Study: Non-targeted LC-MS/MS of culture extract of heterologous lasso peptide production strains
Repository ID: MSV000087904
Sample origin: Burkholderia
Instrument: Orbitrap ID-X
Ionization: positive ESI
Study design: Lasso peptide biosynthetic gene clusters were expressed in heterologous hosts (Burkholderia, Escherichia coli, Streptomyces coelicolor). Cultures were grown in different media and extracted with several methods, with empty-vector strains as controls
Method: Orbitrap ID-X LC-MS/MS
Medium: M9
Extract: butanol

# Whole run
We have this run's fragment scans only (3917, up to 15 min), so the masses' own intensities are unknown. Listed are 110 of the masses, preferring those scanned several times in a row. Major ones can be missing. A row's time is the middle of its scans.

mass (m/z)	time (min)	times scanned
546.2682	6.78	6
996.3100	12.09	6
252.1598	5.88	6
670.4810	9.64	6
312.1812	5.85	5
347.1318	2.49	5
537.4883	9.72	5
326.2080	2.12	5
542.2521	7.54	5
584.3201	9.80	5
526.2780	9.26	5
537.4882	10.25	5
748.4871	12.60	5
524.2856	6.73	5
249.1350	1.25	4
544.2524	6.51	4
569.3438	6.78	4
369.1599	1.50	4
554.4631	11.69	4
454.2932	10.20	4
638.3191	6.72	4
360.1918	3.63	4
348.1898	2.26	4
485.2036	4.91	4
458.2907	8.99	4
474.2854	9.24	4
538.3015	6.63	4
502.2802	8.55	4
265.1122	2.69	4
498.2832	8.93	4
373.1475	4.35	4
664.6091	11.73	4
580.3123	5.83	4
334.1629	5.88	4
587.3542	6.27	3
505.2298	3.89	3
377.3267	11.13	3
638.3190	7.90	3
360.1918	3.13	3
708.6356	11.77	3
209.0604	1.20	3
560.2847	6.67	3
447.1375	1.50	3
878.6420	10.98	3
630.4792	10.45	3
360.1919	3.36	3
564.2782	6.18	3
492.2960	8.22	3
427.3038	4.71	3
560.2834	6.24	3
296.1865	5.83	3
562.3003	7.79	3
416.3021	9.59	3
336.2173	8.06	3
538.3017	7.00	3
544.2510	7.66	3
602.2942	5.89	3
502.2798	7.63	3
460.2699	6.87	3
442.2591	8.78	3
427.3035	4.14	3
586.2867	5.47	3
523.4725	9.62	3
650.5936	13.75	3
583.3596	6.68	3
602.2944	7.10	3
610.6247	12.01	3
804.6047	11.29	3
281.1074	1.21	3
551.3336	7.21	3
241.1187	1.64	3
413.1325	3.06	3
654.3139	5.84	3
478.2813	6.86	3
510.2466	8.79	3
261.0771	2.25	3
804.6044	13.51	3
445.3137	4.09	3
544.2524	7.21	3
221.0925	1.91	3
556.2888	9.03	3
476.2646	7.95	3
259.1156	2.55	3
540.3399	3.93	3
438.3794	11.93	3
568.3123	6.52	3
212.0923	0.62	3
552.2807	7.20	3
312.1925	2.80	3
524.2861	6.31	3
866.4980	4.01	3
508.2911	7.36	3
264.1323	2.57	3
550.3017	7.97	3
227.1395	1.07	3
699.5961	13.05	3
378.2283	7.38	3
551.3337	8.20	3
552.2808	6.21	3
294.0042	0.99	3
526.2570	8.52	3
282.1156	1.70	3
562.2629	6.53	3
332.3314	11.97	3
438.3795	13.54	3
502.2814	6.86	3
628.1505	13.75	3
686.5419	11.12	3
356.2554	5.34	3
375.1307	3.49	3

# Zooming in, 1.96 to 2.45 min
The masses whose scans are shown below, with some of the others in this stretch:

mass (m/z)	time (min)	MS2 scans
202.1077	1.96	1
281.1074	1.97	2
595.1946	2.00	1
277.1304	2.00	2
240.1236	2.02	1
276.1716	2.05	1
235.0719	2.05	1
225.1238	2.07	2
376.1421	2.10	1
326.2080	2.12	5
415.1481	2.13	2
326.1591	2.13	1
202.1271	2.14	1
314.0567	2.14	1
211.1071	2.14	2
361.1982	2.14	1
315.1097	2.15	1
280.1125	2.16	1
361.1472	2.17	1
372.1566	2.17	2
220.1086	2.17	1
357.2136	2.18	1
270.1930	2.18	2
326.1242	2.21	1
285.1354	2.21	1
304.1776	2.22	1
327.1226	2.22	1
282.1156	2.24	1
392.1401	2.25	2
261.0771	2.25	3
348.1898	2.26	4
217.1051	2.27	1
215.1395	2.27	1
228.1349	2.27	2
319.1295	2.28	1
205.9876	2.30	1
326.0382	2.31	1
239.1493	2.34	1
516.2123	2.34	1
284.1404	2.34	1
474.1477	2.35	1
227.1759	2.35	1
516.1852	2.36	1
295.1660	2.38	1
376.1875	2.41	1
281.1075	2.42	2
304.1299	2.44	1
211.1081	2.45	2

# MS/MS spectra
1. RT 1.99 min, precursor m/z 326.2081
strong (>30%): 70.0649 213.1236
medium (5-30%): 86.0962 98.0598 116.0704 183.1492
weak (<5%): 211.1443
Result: Tentatively Ile-Pro-Pro, CCC(C)C(N)C(=O)N1CCCC1C(=O)N1CCCC1C(=O)O or a related isomer (C16H27N3O4, [M+H]+). Class: Polypeptides.
Peak formulas, by exact mass:
- 213.1236 C10H17N2O3+
- 211.1443 C11H19N2O2+
- 183.1492 C10H19N2O+
- 116.0704 C5H10NO2+
- 98.0598 C5H8NO+
- 86.0962 C5H12N+
- 70.0649 C4H8N+

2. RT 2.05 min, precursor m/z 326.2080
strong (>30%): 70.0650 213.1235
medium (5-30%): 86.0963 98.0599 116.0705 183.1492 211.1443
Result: Tentatively Ile-Pro-Pro, CCC(C)C(N)C(=O)N1CCCC1C(=O)N1CCCC1C(=O)O or a related isomer (C16H27N3O4, [M+H]+). Class: Polypeptides.
Peak formulas, by exact mass:
- 213.1235 C10H17N2O3+
- 211.1443 C11H19N2O2+
- 183.1492 C10H19N2O+
- 116.0705 C5H10NO2+
- 98.0599 C5H8NO+
- 86.0963 C5H12N+
- 70.0650 C4H8N+

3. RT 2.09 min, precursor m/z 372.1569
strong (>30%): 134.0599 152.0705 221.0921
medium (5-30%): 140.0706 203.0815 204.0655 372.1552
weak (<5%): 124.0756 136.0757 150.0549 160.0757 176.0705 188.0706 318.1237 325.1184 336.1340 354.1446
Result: Ion C19H22N3O5+, likely [M+H]+ of C19H21N3O5; structure open.
Peak formulas, by exact mass:
- 372.1552 C19H22N3O5+ (precursor)
- 336.1340 C19H18N3O3+ (2 H2O lost)
- 221.0921 C11H13N2O3+
- 204.0655 C11H10NO3+
- 203.0815 C11H11N2O2+
- 152.0705 C8H10NO2+
- 150.0549 C8H8NO2+
- 140.0706 C7H10NO2+
- 134.0599 C8H8NO+

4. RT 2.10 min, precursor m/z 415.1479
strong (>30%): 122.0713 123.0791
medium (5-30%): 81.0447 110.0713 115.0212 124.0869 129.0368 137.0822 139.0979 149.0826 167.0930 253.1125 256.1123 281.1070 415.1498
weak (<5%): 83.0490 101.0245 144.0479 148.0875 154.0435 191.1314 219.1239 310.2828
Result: Fragments with one fitting formula: 139.0979 C6H11N4+, 137.0822 C6H9N4+, 124.0869 C6H10N3+, 122.0713 C6H8N3+, 110.0713 C5H8N3+, 81.0447 C4H5N2+. Formula candidates: C17H27N4O4S2+, score 0.16. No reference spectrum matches.

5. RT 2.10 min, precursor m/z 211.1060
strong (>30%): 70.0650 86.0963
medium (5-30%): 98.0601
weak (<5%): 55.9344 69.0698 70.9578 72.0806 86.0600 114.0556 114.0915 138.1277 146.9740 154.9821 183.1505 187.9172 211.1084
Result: Ion C10H15N2O3+, likely [M+H]+ of C10H14N2O3; structure open. Class: Carboxylic acids and derivatives.
Peak formulas, by exact mass:
- 211.1084 C10H15N2O3+ (precursor)
- 98.0601 C5H8NO+
- 86.0963 C5H12N+
- 70.0650 C4H8N+
- 69.0698 C5H9+

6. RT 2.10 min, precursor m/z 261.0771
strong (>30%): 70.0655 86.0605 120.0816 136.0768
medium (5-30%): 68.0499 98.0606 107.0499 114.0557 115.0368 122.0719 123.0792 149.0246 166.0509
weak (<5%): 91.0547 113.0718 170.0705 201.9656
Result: Fragments with one fitting formula: 98.0606 C5H8NO+, 86.0605 C4H8NO+, 70.0655 C4H8N+, 68.0499 C4H6N+. No confident formula. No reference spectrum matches.

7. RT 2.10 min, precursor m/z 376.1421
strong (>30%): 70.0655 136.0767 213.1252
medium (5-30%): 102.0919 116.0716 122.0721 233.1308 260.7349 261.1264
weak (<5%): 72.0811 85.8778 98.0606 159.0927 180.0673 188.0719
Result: Fragments with one fitting formula: 102.0919 C5H12NO+, 70.0655 C4H8N+. No confident formula. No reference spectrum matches.

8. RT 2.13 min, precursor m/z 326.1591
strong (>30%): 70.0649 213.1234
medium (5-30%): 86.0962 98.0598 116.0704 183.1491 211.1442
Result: Fragments with one fitting formula: 116.0704 C5H10NO2+, 98.0598 C5H8NO+, 86.0962 C5H12N+, 70.0649 C4H8N+. No confident formula. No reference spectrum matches.

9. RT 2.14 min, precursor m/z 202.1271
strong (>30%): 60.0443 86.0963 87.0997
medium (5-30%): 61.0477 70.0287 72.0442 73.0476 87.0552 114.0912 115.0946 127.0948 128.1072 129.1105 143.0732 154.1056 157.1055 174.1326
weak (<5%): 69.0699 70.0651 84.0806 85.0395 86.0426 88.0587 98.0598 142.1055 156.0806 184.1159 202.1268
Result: Tentative composition C9H17N2O3+. The selected precursor is its M+1 isotope peak.

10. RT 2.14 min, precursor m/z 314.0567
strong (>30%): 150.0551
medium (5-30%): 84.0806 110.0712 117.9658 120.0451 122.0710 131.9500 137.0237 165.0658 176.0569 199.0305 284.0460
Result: Neutral losses: CH2O to 284.0460. Fragments with one fitting formula: 122.0710 C6H8N3+, 110.0712 C5H8N3+, 84.0806 C5H10N+. Formula candidates: C10H12N5O5S+, score 0.19. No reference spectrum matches.

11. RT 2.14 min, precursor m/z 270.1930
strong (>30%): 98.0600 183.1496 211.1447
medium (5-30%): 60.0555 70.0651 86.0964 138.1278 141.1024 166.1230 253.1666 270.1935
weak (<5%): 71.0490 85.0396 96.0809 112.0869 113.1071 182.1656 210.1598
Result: Ion C12H24N5O2+, likely [M+H]+ of C12H23N5O2; structure open. Class: Carboxylic acids and derivatives.
Peak formulas, by exact mass:
- 270.1935 C12H24N5O2+ (precursor)
- 253.1666 C12H21N4O2+ (NH3 lost)
- 211.1447 C11H19N2O2+ (CH5N3 lost)
- 183.1496 C10H19N2O+ (C2H5N3O lost)
- 182.1656 C10H20N3+ (C2H4N2O2 lost)
- 166.1230 C10H16NO+
- 141.1024 C7H13N2O+
- 138.1278 C9H16N+
- 98.0600 C5H8NO+
- 86.0964 C5H12N+
- 85.0396 C3H5N2O+
- 71.0490 C4H7O+
- 70.0651 C4H8N+
Ranked candidates for C12H23N5O2 [M+H]+:
- cyclo(L-Leu-Arg), CC(C)CC1NC(=O)C(CCCNC(=N)N)NC1=O: 0.44
- CCC(C)C1NC(=O)C(CCCNC(=N)N)NC1=O (in silico): 0.07
- not listed: 0.49

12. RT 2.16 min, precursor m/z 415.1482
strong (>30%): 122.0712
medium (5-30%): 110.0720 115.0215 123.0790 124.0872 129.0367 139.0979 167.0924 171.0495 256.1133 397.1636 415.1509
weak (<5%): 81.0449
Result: Fragments with one fitting formula: 139.0979 C6H11N4+, 122.0712 C6H8N3+. No confident formula. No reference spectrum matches.

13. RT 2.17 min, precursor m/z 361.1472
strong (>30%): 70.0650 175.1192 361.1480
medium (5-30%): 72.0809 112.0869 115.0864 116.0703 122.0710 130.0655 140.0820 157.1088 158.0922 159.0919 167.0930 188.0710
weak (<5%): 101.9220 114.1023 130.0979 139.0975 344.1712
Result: Fragments with one fitting formula: 159.0919 C10H11N2+, 158.0922 C6H12N3O2+, 140.0820 C6H10N3O+, 130.0655 C9H8N+, 122.0710 C6H8N3+, 116.0703 C5H10NO2+, 115.0864 C5H11N2O+, 112.0869 C5H10N3+, 72.0809 C4H10N+, 70.0650 C4H8N+. Formula candidates: C12H21N6O7+, score 0.09. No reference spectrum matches.

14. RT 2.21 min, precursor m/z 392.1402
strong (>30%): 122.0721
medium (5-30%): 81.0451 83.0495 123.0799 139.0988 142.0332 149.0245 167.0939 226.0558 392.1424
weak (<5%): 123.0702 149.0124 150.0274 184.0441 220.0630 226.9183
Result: Fragments with one fitting formula: 83.0495 C5H7O+, 81.0451 C4H5N2+. No confident formula. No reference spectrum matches.

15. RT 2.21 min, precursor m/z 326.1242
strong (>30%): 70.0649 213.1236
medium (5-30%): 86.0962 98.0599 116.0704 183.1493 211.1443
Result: Tentative composition C15H20NO7+. This spectrum alone may not be enough to confirm it.
Peak formulas, by exact mass:
- 116.0704 C5H10NO2+
- 98.0599 C5H8NO+
- 86.0962 C5H12N+
- 70.0649 C4H8N+
Ranked candidates for C15H19NO7 [M+H]+:
- O=C(O)CCCC(=O)Nc1ccccc1C(=O)OCC(O)CO (in silico): 0.11
- not listed: 0.89

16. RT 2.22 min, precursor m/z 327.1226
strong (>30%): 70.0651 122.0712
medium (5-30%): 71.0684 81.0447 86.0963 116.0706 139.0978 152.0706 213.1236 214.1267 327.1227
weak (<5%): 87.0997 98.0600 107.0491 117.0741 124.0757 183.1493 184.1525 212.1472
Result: Fragments with one fitting formula: 152.0706 C8H10NO2+, 139.0978 C6H11N4+, 122.0712 C6H8N3+, 116.0706 C5H10NO2+, 86.0963 C5H12N+, 81.0447 C4H5N2+, 70.0651 C4H8N+. Formula candidates: C14H20ClN4O3+, score 0.10. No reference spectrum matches.

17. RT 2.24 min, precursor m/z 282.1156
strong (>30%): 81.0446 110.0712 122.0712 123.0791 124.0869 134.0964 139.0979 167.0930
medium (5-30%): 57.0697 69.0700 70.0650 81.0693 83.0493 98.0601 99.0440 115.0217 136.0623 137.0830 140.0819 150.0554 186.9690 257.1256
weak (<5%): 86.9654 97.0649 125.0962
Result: Fragments with one fitting formula: 140.0819 C6H10N3O+, 139.0979 C6H11N4+, 134.0964 C9H12N+, 124.0869 C6H10N3+, 122.0712 C6H8N3+, 110.0712 C5H8N3+, 99.0440 C5H7O2+, 98.0601 C5H8NO+, 83.0493 C5H7O+, 81.0693 C6H9+, 81.0446 C4H5N2+, 70.0650 C4H8N+, 69.0700 C5H9+, 57.0697 C4H9+. No confident formula. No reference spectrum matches.

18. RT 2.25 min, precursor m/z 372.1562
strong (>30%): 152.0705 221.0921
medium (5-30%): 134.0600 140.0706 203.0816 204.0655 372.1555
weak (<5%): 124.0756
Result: Ion C19H22N3O5+, likely [M+H]+ of C19H21N3O5; structure open.
Peak formulas, by exact mass:
- 372.1555 C19H22N3O5+ (precursor)
- 221.0921 C11H13N2O3+
- 204.0655 C11H10NO3+
- 203.0816 C11H11N2O2+
- 152.0705 C8H10NO2+
- 140.0706 C7H10NO2+
- 134.0600 C8H8NO+

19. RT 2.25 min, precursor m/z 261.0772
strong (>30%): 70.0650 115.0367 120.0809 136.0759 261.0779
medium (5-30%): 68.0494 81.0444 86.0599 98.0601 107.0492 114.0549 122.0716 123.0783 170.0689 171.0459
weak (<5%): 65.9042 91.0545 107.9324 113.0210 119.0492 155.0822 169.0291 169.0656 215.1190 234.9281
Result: Fragments with one fitting formula: 120.0809 C8H10N+, 107.0492 C7H7O+, 81.0444 C4H5N2+, 70.0650 C4H8N+, 68.0494 C4H6N+. No confident formula. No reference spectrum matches.

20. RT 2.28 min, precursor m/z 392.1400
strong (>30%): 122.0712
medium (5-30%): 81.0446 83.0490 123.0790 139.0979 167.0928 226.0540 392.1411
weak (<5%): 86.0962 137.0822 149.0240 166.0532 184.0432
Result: Fragments with one fitting formula: 139.0979 C6H11N4+, 122.0712 C6H8N3+, 83.0490 C5H7O+, 81.0446 C4H5N2+. Formula candidates: C17H22N5O4S+, score 0.13. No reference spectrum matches.

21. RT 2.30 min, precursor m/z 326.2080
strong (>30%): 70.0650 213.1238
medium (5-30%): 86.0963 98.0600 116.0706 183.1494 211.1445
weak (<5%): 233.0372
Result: Tentatively Ile-Pro-Pro, CCC(C)C(N)C(=O)N1CCCC1C(=O)N1CCCC1C(=O)O or a related isomer (C16H27N3O4, [M+H]+). Class: Polypeptides.
Peak formulas, by exact mass:
- 213.1238 C10H17N2O3+
- 211.1445 C11H19N2O2+
- 183.1494 C10H19N2O+
- 116.0706 C5H10NO2+
- 98.0600 C5H8NO+
- 86.0963 C5H12N+
- 70.0650 C4H8N+

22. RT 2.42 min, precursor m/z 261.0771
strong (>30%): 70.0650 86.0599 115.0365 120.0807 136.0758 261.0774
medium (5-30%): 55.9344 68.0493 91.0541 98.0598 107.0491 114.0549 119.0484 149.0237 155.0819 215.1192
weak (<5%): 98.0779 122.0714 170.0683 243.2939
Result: Fragments with one fitting formula: 155.0819 C7H11N2O2+, 120.0807 C8H10N+, 107.0491 C7H7O+, 91.0541 C7H7+, 70.0650 C4H8N+, 68.0493 C4H6N+. No confident formula. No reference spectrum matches.

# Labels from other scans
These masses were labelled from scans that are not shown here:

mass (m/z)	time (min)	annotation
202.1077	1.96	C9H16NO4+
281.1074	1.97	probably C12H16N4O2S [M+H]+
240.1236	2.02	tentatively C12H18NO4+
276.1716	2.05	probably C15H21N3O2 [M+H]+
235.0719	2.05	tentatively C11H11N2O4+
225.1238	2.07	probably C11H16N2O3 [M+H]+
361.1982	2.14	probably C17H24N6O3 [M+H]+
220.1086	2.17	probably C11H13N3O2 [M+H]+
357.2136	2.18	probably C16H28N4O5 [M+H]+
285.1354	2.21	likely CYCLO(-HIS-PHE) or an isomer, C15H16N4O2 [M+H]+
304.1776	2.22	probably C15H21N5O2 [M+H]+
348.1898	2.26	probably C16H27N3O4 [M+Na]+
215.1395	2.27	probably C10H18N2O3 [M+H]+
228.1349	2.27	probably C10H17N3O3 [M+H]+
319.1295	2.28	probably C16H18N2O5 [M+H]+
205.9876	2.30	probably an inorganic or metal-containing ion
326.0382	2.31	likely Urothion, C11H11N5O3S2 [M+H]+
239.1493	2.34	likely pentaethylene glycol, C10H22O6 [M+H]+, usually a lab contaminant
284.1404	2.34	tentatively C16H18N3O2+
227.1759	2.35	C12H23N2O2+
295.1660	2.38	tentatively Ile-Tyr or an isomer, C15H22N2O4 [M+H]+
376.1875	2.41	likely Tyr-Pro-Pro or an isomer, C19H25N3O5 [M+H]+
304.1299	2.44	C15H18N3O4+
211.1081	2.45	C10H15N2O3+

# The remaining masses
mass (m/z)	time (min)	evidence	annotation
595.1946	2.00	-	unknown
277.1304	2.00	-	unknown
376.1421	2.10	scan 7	unknown
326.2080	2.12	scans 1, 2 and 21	tentatively Ile-Pro-Pro or an isomer, C16H27N3O4 [M+H]+
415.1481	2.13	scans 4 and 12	unknown
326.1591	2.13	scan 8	unknown
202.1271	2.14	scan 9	perhaps an isotope peak of C9H17N2O3+
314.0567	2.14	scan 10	unknown
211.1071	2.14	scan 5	probably C10H14N2O3 [M+H]+
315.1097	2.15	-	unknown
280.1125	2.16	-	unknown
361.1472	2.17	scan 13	unknown
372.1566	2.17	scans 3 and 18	probably C19H21N3O5 [M+H]+
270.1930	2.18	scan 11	probably C12H23N5O2 [M+H]+
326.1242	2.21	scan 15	tentatively C15H20NO7+
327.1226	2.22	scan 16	unknown
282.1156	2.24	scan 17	unknown
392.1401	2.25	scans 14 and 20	unknown
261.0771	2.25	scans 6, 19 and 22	unknown
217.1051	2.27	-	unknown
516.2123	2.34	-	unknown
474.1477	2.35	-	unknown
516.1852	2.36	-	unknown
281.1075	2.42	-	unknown